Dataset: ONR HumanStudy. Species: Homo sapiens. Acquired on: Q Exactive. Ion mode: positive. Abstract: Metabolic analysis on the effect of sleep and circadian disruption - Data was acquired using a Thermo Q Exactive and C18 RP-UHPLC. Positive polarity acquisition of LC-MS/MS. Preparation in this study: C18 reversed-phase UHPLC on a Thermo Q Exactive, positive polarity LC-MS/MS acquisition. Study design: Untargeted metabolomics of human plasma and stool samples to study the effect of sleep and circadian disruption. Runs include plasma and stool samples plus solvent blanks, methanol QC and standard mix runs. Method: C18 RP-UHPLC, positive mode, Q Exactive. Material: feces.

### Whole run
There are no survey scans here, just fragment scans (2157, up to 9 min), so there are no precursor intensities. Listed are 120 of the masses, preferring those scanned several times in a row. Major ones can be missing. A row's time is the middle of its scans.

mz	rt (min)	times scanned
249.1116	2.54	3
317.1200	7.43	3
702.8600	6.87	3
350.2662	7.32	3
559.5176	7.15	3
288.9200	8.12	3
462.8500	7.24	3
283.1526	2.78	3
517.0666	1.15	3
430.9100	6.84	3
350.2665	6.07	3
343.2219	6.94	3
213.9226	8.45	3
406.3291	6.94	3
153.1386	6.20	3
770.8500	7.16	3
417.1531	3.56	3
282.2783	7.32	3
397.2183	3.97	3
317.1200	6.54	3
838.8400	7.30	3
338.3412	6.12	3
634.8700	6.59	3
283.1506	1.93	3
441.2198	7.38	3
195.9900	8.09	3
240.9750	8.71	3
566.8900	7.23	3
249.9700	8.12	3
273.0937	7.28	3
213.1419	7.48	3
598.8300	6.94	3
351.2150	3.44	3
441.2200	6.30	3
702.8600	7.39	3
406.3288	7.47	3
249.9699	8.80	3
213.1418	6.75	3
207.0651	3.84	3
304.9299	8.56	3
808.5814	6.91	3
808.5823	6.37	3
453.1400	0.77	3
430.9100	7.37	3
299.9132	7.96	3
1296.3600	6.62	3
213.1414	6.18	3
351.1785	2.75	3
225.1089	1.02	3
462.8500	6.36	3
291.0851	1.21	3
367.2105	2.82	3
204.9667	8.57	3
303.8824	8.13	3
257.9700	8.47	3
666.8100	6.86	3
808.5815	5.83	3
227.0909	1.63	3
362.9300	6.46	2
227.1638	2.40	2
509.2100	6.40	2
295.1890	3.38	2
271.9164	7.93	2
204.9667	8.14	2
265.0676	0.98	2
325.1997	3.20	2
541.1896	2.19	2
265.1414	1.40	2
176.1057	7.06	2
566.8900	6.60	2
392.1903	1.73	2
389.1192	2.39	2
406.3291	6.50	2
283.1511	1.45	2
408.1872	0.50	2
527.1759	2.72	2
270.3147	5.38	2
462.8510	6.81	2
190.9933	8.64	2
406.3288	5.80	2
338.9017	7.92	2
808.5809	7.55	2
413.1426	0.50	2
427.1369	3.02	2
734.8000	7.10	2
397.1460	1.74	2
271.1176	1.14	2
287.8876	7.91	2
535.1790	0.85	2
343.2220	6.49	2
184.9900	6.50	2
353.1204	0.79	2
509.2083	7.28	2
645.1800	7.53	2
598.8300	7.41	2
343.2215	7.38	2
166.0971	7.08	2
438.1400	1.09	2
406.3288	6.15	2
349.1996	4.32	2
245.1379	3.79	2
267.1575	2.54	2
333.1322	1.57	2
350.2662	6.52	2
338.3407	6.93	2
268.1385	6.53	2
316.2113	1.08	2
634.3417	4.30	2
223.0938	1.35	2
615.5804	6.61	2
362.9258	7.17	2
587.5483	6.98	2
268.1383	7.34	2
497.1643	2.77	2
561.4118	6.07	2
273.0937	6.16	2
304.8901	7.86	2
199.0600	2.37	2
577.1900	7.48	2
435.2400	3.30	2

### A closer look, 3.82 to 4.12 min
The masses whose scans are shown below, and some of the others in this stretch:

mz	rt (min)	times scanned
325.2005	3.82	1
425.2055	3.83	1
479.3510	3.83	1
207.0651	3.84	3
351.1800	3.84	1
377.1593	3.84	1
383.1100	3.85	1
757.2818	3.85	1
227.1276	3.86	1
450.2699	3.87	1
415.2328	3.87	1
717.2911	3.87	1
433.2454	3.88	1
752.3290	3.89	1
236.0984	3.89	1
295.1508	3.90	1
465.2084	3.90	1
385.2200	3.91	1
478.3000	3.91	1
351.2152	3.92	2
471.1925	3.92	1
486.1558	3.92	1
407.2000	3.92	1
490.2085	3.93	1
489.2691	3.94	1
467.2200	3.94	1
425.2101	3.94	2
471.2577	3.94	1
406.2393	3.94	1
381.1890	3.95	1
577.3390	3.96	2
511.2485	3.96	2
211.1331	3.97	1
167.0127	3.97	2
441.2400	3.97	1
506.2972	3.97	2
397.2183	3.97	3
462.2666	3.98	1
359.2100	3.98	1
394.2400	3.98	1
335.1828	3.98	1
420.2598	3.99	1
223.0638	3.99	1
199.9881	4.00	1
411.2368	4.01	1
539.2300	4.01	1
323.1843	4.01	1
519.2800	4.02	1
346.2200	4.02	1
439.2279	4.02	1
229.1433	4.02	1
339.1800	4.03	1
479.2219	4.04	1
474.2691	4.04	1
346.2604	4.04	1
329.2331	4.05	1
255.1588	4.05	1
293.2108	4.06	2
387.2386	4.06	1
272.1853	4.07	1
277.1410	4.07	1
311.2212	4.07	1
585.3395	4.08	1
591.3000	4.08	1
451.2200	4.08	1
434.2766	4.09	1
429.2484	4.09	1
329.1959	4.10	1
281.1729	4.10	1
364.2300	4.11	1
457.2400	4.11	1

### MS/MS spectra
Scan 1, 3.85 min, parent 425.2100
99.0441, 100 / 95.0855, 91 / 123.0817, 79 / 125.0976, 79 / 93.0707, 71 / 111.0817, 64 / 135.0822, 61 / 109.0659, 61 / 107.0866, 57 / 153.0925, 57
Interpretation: Best ion formula, uncertain: C20H34NaO8+. Another ion of the same compound would help confirm this. (p = 0.56).
Peak formulas, by exact mass: m/z 123.0817 C8H11O+; m/z 111.0817 C7H11O+; m/z 109.0659 C7H9O+; m/z 107.0866 C8H11+; m/z 99.0441 C5H7O2+; m/z 95.0855 C7H11+; m/z 93.0707 C7H9+

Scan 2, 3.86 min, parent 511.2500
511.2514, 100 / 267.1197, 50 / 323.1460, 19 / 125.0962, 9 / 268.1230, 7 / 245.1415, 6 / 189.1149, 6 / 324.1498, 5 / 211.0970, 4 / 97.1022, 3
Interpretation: Best ion formula, uncertain: C24H40NaO10+. (p = 0.88).
Peak formulas, by exact mass: m/z 511.2514 C24H40NaO10+ precursor; m/z 267.1197 C12H20NaO5+; m/z 211.0970 C11H15O4+; m/z 125.0962 C8H13O+; m/z 97.1022 C7H13+

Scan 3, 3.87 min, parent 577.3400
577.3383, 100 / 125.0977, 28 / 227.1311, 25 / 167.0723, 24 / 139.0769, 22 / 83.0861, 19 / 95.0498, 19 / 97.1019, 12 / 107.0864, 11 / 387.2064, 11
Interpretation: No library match. Formula: undetermined. By mass alone: 107.0864 C8H11+, 97.1019 C7H13+, 83.0861 C6H11+.

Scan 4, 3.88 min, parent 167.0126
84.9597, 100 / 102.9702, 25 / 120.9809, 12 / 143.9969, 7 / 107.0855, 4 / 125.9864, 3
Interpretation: Likely inorganic or metal-containing ion. (p = 0.80)

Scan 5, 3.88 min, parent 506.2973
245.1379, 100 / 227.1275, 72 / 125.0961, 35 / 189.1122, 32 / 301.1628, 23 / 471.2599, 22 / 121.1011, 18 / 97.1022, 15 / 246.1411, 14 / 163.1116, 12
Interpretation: Best ion formula, uncertain: C24H44NO10+. (p = 0.81).
Peak formulas, by exact mass: m/z 471.2599 C24H39O9+ loss of H2O + NH3; m/z 301.1628 C15H25O6+; m/z 245.1379 C12H21O5+; m/z 227.1275 C12H19O4+; m/z 189.1122 C9H17O4+; m/z 163.1116 C11H15O+; m/z 125.0961 C8H13O+; m/z 121.1011 C9H13+; m/z 97.1022 C7H13+

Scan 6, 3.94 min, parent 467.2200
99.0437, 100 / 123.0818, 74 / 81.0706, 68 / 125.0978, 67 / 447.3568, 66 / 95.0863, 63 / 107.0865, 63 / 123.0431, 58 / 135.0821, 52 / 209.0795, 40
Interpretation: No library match. Ranked ion formulas (unconfirmed): C26H32ClN4O2+, score 0.15. By mass alone: 123.0818 C8H11O+, 107.0865 C8H11+, 95.0863 C7H11+, 81.0706 C6H9+.

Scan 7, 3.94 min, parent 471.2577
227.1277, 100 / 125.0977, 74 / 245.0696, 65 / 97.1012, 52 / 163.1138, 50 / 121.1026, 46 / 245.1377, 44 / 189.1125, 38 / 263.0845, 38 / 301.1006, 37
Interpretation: Best ion formula, uncertain: C24H39O9+. This scan alone may not settle the call.

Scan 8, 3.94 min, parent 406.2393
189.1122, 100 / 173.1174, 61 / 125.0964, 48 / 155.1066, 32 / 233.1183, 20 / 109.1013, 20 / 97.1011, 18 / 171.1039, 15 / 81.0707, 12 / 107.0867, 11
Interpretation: Ion C19H36NO8+, likely [M+NH4]+ of C19H32O8; structure open. This scan alone may not settle the call. (p = 0.72).
Peak formulas, by exact mass: m/z 189.1122 C9H17O4+; m/z 173.1174 C9H17O3+; m/z 155.1066 C9H15O2+; m/z 125.0964 C8H13O+; m/z 109.1013 C8H13+; m/z 107.0867 C8H11+; m/z 97.1011 C7H13+; m/z 81.0707 C6H9+
Candidates for C19H32O8 [M+NH4]+, with the chance of each: 15% 9-(8-carboxyoctanoyloxymethoxy)-9-oxononanoic acid, O=C(O)CCCCCCCC(=O)OCOC(=O)CCCCCCCC(=O)O; 3% O=C(O)CCCCCCCC(=O)OC(CCCCCCCC(=O)O)C(=O)O (in silico); 82% something else

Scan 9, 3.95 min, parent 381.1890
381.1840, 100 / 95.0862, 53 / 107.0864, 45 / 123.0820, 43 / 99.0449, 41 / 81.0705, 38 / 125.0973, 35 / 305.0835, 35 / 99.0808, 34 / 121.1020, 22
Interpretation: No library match. Formula: undetermined. By mass alone: 125.0973 C8H13O+, 121.1020 C9H13+, 107.0864 C8H11+, 99.0449 C5H7O2+, 95.0862 C7H11+, 81.0705 C6H9+.

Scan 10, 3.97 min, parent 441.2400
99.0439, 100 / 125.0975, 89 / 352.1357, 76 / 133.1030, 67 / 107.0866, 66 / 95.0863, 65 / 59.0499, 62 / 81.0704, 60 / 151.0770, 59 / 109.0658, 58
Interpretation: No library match. Formula: undetermined. By mass alone: 109.0658 C7H9O+, 107.0866 C8H11+, 95.0863 C7H11+, 81.0704 C6H9+, 59.0499 C3H7O+.

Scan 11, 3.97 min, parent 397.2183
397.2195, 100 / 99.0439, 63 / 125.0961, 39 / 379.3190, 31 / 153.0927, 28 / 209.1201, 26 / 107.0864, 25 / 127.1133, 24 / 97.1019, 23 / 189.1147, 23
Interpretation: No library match. Formula: undetermined. By mass alone: 107.0864 C8H11+, 97.1019 C7H13+.

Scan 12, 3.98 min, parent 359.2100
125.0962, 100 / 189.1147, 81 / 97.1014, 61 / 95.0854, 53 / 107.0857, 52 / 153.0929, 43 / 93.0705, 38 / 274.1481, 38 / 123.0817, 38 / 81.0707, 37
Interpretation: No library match. Formula: undetermined. By mass alone: 123.0817 C8H11O+, 107.0857 C8H11+, 97.1014 C7H13+, 95.0854 C7H11+, 93.0705 C7H9+, 81.0707 C6H9+.

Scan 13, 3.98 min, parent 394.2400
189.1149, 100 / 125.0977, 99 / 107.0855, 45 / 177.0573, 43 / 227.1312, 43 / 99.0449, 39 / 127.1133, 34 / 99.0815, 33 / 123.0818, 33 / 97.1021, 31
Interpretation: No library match. Formula: undetermined. By mass alone: 123.0818 C8H11O+, 107.0855 C8H11+, 99.0815 C6H11O+, 99.0449 C5H7O2+, 97.1021 C7H13+.

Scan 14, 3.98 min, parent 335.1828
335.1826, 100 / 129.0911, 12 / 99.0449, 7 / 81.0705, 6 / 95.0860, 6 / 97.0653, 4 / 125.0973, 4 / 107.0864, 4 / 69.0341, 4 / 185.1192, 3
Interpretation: Ion C17H28NaO5+, likely [M+Na]+ of C17H28O5; structure open. This scan alone may not settle the call. (p = 0.77).
Peak formulas, by exact mass: m/z 335.1826 C17H28NaO5+ precursor; m/z 129.0911 C7H13O2+; m/z 125.0973 C8H13O+; m/z 107.0864 C8H11+; m/z 99.0449 C5H7O2+; m/z 97.0653 C6H9O+; m/z 95.0860 C7H11+; m/z 81.0705 C6H9+; m/z 69.0341 C4H5O+

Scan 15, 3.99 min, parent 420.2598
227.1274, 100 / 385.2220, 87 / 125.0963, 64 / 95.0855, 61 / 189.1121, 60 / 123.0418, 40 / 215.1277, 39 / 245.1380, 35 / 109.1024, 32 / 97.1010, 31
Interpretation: Best ion formula, uncertain: C20H38NO8+. This scan alone may not settle the call. (p = 0.73).
Peak formulas, by exact mass: m/z 385.2220 C20H33O7+ loss of H2O + NH3; m/z 245.1380 C12H21O5+; m/z 227.1274 C12H19O4+; m/z 215.1277 C11H19O4+; m/z 189.1121 C9H17O4+; m/z 125.0963 C8H13O+; m/z 109.1024 C8H13+; m/z 97.1010 C7H13+; m/z 95.0855 C7H11+

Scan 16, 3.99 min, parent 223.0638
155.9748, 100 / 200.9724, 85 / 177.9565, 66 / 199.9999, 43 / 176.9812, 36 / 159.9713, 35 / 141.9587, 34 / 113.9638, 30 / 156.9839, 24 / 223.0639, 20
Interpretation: Likely inorganic or metal-containing ion. This scan alone may not settle the call. (p = 0.78)

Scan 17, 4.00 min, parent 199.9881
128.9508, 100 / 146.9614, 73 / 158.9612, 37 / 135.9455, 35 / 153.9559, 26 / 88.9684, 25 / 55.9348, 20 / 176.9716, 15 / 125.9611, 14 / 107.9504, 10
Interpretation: Likely inorganic or metal-containing ion. (p = 0.80)

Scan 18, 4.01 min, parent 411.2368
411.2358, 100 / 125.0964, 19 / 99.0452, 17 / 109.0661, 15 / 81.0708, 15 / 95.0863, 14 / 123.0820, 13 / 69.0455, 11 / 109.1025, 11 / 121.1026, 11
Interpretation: Composition C22H35O7+; not identified further. This scan alone may not settle the call. (p = 0.95).
Peak formulas, by exact mass: m/z 411.2358 C22H35O7+ precursor; m/z 125.0964 C8H13O+; m/z 109.1025 C8H13+; m/z 109.0661 C7H9O+; m/z 99.0452 C5H7O2+; m/z 95.0863 C7H11+; m/z 81.0708 C6H9+

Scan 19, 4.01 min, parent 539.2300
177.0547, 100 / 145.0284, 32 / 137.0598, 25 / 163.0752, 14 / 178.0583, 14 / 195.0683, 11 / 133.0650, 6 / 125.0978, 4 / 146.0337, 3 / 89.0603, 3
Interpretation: Likely Hanultarin, COc1cc(C=CC(=O)OCC(Cc2ccc(O)c(OC)c2)C(CO)Cc2ccc(O)c(OC)c2)ccc1O (C30H34O9, [M+H]+). (p = 0.73).
Peak formulas, by exact mass: m/z 177.0547 C10H9O3+ feruloyl acylium; m/z 163.0752 C10H11O2+; m/z 145.0284 C9H5O2+; m/z 137.0598 C8H9O2+ (piece *Cc1ccc(O)c(OC)c1); m/z 133.0650 C9H9O+
Candidates for C30H34O9 [M+H]+, with the chance of each: 73% Hanultarin, COc1cc(C=CC(=O)OCC(Cc2ccc(O)c(OC)c2)C(CO)Cc2ccc(O)c(OC)c2)ccc1O; 27% something else

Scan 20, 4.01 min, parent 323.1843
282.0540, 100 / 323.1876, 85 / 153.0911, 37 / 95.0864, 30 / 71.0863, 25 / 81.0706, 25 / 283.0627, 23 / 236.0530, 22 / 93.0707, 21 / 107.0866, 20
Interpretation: Best ion formula, uncertain: C18H27O5+. (p = 0.59).
Peak formulas, by exact mass: m/z 323.1876 C18H27O5+ precursor; m/z 153.0911 C9H13O2+; m/z 107.0866 C8H11+; m/z 95.0864 C7H11+; m/z 93.0707 C7H9+; m/z 81.0706 C6H9+; m/z 71.0863 C5H11+

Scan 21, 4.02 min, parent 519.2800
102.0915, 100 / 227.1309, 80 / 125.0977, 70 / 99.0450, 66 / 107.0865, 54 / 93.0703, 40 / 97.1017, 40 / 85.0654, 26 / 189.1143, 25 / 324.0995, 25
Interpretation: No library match. Formula: undetermined. By mass alone: 107.0865 C8H11+, 99.0450 C5H7O2+, 97.1017 C7H13+, 93.0703 C7H9+.

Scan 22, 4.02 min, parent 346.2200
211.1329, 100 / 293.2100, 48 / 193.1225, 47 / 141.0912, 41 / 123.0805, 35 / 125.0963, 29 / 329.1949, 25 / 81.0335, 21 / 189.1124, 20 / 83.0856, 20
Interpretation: Ion C17H32NO6+, likely [M+NH4]+ of C17H28O6; structure open. This scan alone may not settle the call. (p = 0.83).
Peak formulas, by exact mass: m/z 329.1949 C17H29O6+ loss of NH3; m/z 211.1329 C12H19O3+; m/z 189.1124 C9H17O4+; m/z 141.0912 C8H13O2+; m/z 125.0963 C8H13O+; m/z 123.0805 C8H11O+; m/z 83.0856 C6H11+; m/z 81.0335 C5H5O+

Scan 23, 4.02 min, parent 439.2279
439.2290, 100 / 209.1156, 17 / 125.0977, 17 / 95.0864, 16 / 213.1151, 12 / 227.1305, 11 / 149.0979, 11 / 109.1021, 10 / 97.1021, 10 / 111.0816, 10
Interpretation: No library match. Formula: undetermined. By mass alone: 111.0816 C7H11O+, 109.1021 C8H13+, 97.1021 C7H13+, 95.0864 C7H11+.

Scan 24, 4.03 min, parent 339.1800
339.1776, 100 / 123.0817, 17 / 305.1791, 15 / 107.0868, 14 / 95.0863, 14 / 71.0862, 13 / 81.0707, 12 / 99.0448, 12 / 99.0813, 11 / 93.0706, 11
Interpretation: Best ion formula, uncertain: C18H27O6+. This scan alone may not settle the call. (p = 0.79).
Peak formulas, by exact mass: m/z 339.1776 C18H27O6+ precursor; m/z 123.0817 C8H11O+; m/z 107.0868 C8H11+; m/z 99.0813 C6H11O+; m/z 99.0448 C5H7O2+; m/z 95.0863 C7H11+; m/z 93.0706 C7H9+; m/z 81.0707 C6H9+; m/z 71.0862 C5H11+

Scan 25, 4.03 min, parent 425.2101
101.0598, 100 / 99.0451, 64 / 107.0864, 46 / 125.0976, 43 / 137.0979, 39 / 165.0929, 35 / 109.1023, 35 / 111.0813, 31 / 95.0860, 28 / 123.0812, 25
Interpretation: Best ion formula, uncertain: C20H34NaO8+. Another ion of the same compound would help confirm this. (p = 0.59).
Peak formulas, by exact mass: m/z 123.0812 C8H11O+; m/z 111.0813 C7H11O+; m/z 109.1023 C8H13+; m/z 107.0864 C8H11+; m/z 101.0598 C5H9O2+; m/z 99.0451 C5H7O2+; m/z 95.0860 C7H11+

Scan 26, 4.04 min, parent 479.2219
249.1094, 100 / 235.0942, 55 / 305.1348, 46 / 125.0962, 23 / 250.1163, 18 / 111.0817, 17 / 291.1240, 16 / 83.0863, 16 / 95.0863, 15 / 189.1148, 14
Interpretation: Ion C23H36NaO9+, likely [M+Na]+ of C23H36O9; structure open. This scan alone may not settle the call. (p = 0.80).
Peak formulas, by exact mass: m/z 305.1348 C15H22NaO5+; m/z 291.1240 C16H19O5+; m/z 249.1094 C12H18NaO4+; m/z 235.0942 C11H16NaO4+; m/z 125.0962 C8H13O+; m/z 111.0817 C7H11O+; m/z 95.0863 C7H11+; m/z 83.0863 C6H11+

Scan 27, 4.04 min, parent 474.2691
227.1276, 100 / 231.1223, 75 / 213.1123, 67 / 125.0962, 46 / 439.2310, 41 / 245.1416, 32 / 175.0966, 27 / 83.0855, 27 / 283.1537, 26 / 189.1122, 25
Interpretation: Appears at about the same time as scan 26, and the two masses fit one molecule, C23H36O9, as [M+Na]+ there and [M+NH4]+ here. So this ion is probably C23H40NO9+.
Peak formulas, by exact mass: m/z 439.2310 C23H35O8+ loss of H2O + NH3; m/z 283.1537 C15H23O5+; m/z 231.1223 C11H19O5+; m/z 227.1276 C12H19O4+; m/z 213.1123 C11H17O4+; m/z 189.1122 C9H17O4+; m/z 175.0966 C8H15O4+; m/z 125.0962 C8H13O+; m/z 83.0855 C6H11+

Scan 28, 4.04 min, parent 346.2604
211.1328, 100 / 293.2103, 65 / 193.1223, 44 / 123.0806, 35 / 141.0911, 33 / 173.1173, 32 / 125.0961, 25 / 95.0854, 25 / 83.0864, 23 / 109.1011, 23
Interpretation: Ion C18H36NO5+, likely [M+NH4]+ of C18H32O5; structure open. (p = 0.94).
Peak formulas, by exact mass: m/z 293.2103 C18H29O3+ loss of 2 H2O + NH3; m/z 173.1173 C9H17O3+; m/z 141.0911 C8H13O2+; m/z 125.0961 C8H13O+; m/z 123.0806 C8H11O+; m/z 109.1011 C8H13+; m/z 95.0854 C7H11+; m/z 83.0864 C6H11+

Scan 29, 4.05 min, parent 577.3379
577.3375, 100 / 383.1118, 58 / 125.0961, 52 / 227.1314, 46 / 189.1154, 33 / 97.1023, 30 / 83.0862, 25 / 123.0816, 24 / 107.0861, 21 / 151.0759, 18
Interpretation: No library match. Formula: undetermined. By mass alone: 123.0816 C8H11O+, 107.0861 C8H11+, 97.1023 C7H13+, 83.0862 C6H11+.

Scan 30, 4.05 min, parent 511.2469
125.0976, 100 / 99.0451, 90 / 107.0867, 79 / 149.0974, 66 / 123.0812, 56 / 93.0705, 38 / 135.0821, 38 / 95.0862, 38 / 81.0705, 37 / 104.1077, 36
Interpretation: Ion C24H40NaO10+, likely [M+Na]+ of C24H40O10; structure open. Another ion of the same compound would help confirm this. (p = 0.78).
Peak formulas, by exact mass: m/z 149.0974 C10H13O+; m/z 123.0812 C8H11O+; m/z 107.0867 C8H11+; m/z 99.0451 C5H7O2+; m/z 95.0862 C7H11+; m/z 93.0705 C7H9+; m/z 81.0705 C6H9+

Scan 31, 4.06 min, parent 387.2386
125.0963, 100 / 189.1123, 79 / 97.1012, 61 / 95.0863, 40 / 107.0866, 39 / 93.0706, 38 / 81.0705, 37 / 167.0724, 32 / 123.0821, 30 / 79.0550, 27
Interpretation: Best ion formula, uncertain: C20H35O7+. (p = 0.76).
Peak formulas, by exact mass: m/z 189.1123 C9H17O4+; m/z 125.0963 C8H13O+; m/z 107.0866 C8H11+; m/z 97.1012 C7H13+; m/z 95.0863 C7H11+; m/z 93.0706 C7H9+; m/z 81.0705 C6H9+; m/z 79.0550 C6H7+

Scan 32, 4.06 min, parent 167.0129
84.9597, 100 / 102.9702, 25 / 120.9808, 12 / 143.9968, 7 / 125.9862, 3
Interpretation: Likely inorganic or metal-containing ion. (p = 0.80)

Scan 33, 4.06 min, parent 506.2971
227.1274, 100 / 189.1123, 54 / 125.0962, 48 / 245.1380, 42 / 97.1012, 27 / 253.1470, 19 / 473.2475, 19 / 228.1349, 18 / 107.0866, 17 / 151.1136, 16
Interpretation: Ion C24H44NO10+, likely [M+NH4]+ of C24H40O10; structure open. This scan alone may not settle the call. (p = 0.81).
Peak formulas, by exact mass: m/z 245.1380 C12H21O5+; m/z 227.1274 C12H19O4+; m/z 189.1123 C9H17O4+; m/z 125.0962 C8H13O+; m/z 107.0866 C8H11+; m/z 97.1012 C7H13+

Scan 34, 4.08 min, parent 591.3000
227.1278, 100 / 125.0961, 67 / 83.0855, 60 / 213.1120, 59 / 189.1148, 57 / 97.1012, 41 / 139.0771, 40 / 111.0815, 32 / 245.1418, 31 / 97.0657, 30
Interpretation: Best ion formula, uncertain: C28H47O13+. (p = 0.58).
Peak formulas, by exact mass: m/z 227.1278 C12H19O4+; m/z 213.1120 C11H17O4+; m/z 125.0961 C8H13O+; m/z 111.0815 C7H11O+; m/z 97.1012 C7H13+; m/z 97.0657 C6H9O+; m/z 83.0855 C6H11+

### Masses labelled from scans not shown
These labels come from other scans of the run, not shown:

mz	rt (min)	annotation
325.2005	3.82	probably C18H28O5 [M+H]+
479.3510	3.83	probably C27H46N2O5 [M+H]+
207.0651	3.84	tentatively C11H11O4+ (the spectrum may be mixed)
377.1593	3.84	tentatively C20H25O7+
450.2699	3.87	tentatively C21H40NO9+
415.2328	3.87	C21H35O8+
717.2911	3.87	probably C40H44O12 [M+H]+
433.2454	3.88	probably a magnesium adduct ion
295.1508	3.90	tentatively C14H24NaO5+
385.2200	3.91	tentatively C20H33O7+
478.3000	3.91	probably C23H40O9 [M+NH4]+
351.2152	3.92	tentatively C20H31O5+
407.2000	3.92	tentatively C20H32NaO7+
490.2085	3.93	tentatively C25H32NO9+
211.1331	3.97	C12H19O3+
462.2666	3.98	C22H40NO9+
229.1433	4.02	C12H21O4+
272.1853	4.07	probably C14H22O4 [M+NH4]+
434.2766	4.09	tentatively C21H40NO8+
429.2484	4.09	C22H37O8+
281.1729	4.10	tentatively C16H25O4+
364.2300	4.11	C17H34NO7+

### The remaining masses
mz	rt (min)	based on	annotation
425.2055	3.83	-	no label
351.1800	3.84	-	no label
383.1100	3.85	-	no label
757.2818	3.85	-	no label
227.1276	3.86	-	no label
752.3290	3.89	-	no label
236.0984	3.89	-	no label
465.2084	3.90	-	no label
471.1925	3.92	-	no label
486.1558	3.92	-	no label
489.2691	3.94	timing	probably [M+H]+ of the molecule that gives 506.2972 (C24H40O10)
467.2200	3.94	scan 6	no label
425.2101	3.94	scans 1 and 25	tentatively C20H34NaO8+
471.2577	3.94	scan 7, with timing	probably [M+H-H2O]+ of the molecule that gives 506.2972 (C24H40O10)
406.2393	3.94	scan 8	probably C19H32O8 [M+NH4]+
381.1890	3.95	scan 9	no label
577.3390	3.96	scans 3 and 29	no label
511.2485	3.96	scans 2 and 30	probably C24H40O10 [M+Na]+
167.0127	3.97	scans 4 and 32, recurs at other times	probably an inorganic or metal-containing ion (perhaps background, or a peak's tail)
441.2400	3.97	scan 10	no label
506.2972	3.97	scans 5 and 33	probably C24H40O10 [M+NH4]+
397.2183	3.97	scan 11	no label
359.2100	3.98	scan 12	no label
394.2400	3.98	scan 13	no label
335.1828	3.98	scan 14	probably C17H28O5 [M+Na]+
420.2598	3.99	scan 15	tentatively C20H38NO8+
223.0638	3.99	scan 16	probably an inorganic or metal-containing ion
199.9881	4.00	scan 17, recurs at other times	probably an inorganic or metal-containing ion (perhaps background, or a peak's tail)
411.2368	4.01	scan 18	probably C22H35O7+
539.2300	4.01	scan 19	likely Hanultarin, C30H34O9 [M+H]+
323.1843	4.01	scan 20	tentatively C18H27O5+
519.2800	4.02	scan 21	no label
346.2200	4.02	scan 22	probably C17H28O6 [M+NH4]+
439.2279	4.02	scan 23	no label
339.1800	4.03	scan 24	tentatively C18H27O6+
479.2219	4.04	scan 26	probably C23H36O9 [M+Na]+
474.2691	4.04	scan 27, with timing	probably [M+NH4]+ of the molecule that gives 479.2219 (C23H36O9)
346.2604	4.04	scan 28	probably C18H32O5 [M+NH4]+
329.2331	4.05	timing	probably [M+H]+ of the molecule that gives 346.2604 (C18H32O5)
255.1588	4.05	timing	probably [M+H]+ of the molecule that gives 272.1853 (C14H22O4)
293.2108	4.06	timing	probably [M+H-2H2O]+ of the molecule that gives 346.2604 (C18H32O5)
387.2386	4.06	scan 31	tentatively C20H35O7+
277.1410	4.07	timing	probably [M+Na]+ of the molecule that gives 272.1853 (C14H22O4)
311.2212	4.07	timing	probably [M+H-H2O]+ of the molecule that gives 346.2604 (C18H32O5)
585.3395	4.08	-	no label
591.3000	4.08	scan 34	tentatively C28H47O13+
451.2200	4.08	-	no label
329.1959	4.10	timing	probably [M+H]+ of the molecule that gives 346.2200 (C17H28O6)
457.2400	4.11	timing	probably [M+H]+ of the molecule that gives 479.2219 (C23H36O9)

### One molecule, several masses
- At 3.97 min, 3 masses probably come from one molecule, C24H40O10: 506.2972 [M+NH4]+, 489.2691 [M+H]+ and 471.2577 [M+H-H2O]+.
- At 4.02 min, 2 masses probably come from one molecule, C17H28O6: 346.2200 [M+NH4]+ and 329.1959 [M+H]+.
- At 4.04 min, 3 masses probably come from one molecule, C23H36O9: 479.2219 [M+Na]+, 457.2400 [M+H]+ and 474.2691 [M+NH4]+.
- At 4.04 min, 4 masses probably come from one molecule, C18H32O5: 346.2604 [M+NH4]+, 329.2331 [M+H]+, 311.2212 [M+H-H2O]+ and 293.2108 [M+H-2H2O]+.
- At 4.07 min, 3 masses probably come from one molecule, C14H22O4: 272.1853 [M+NH4]+, 255.1588 [M+H]+ and 277.1410 [M+Na]+.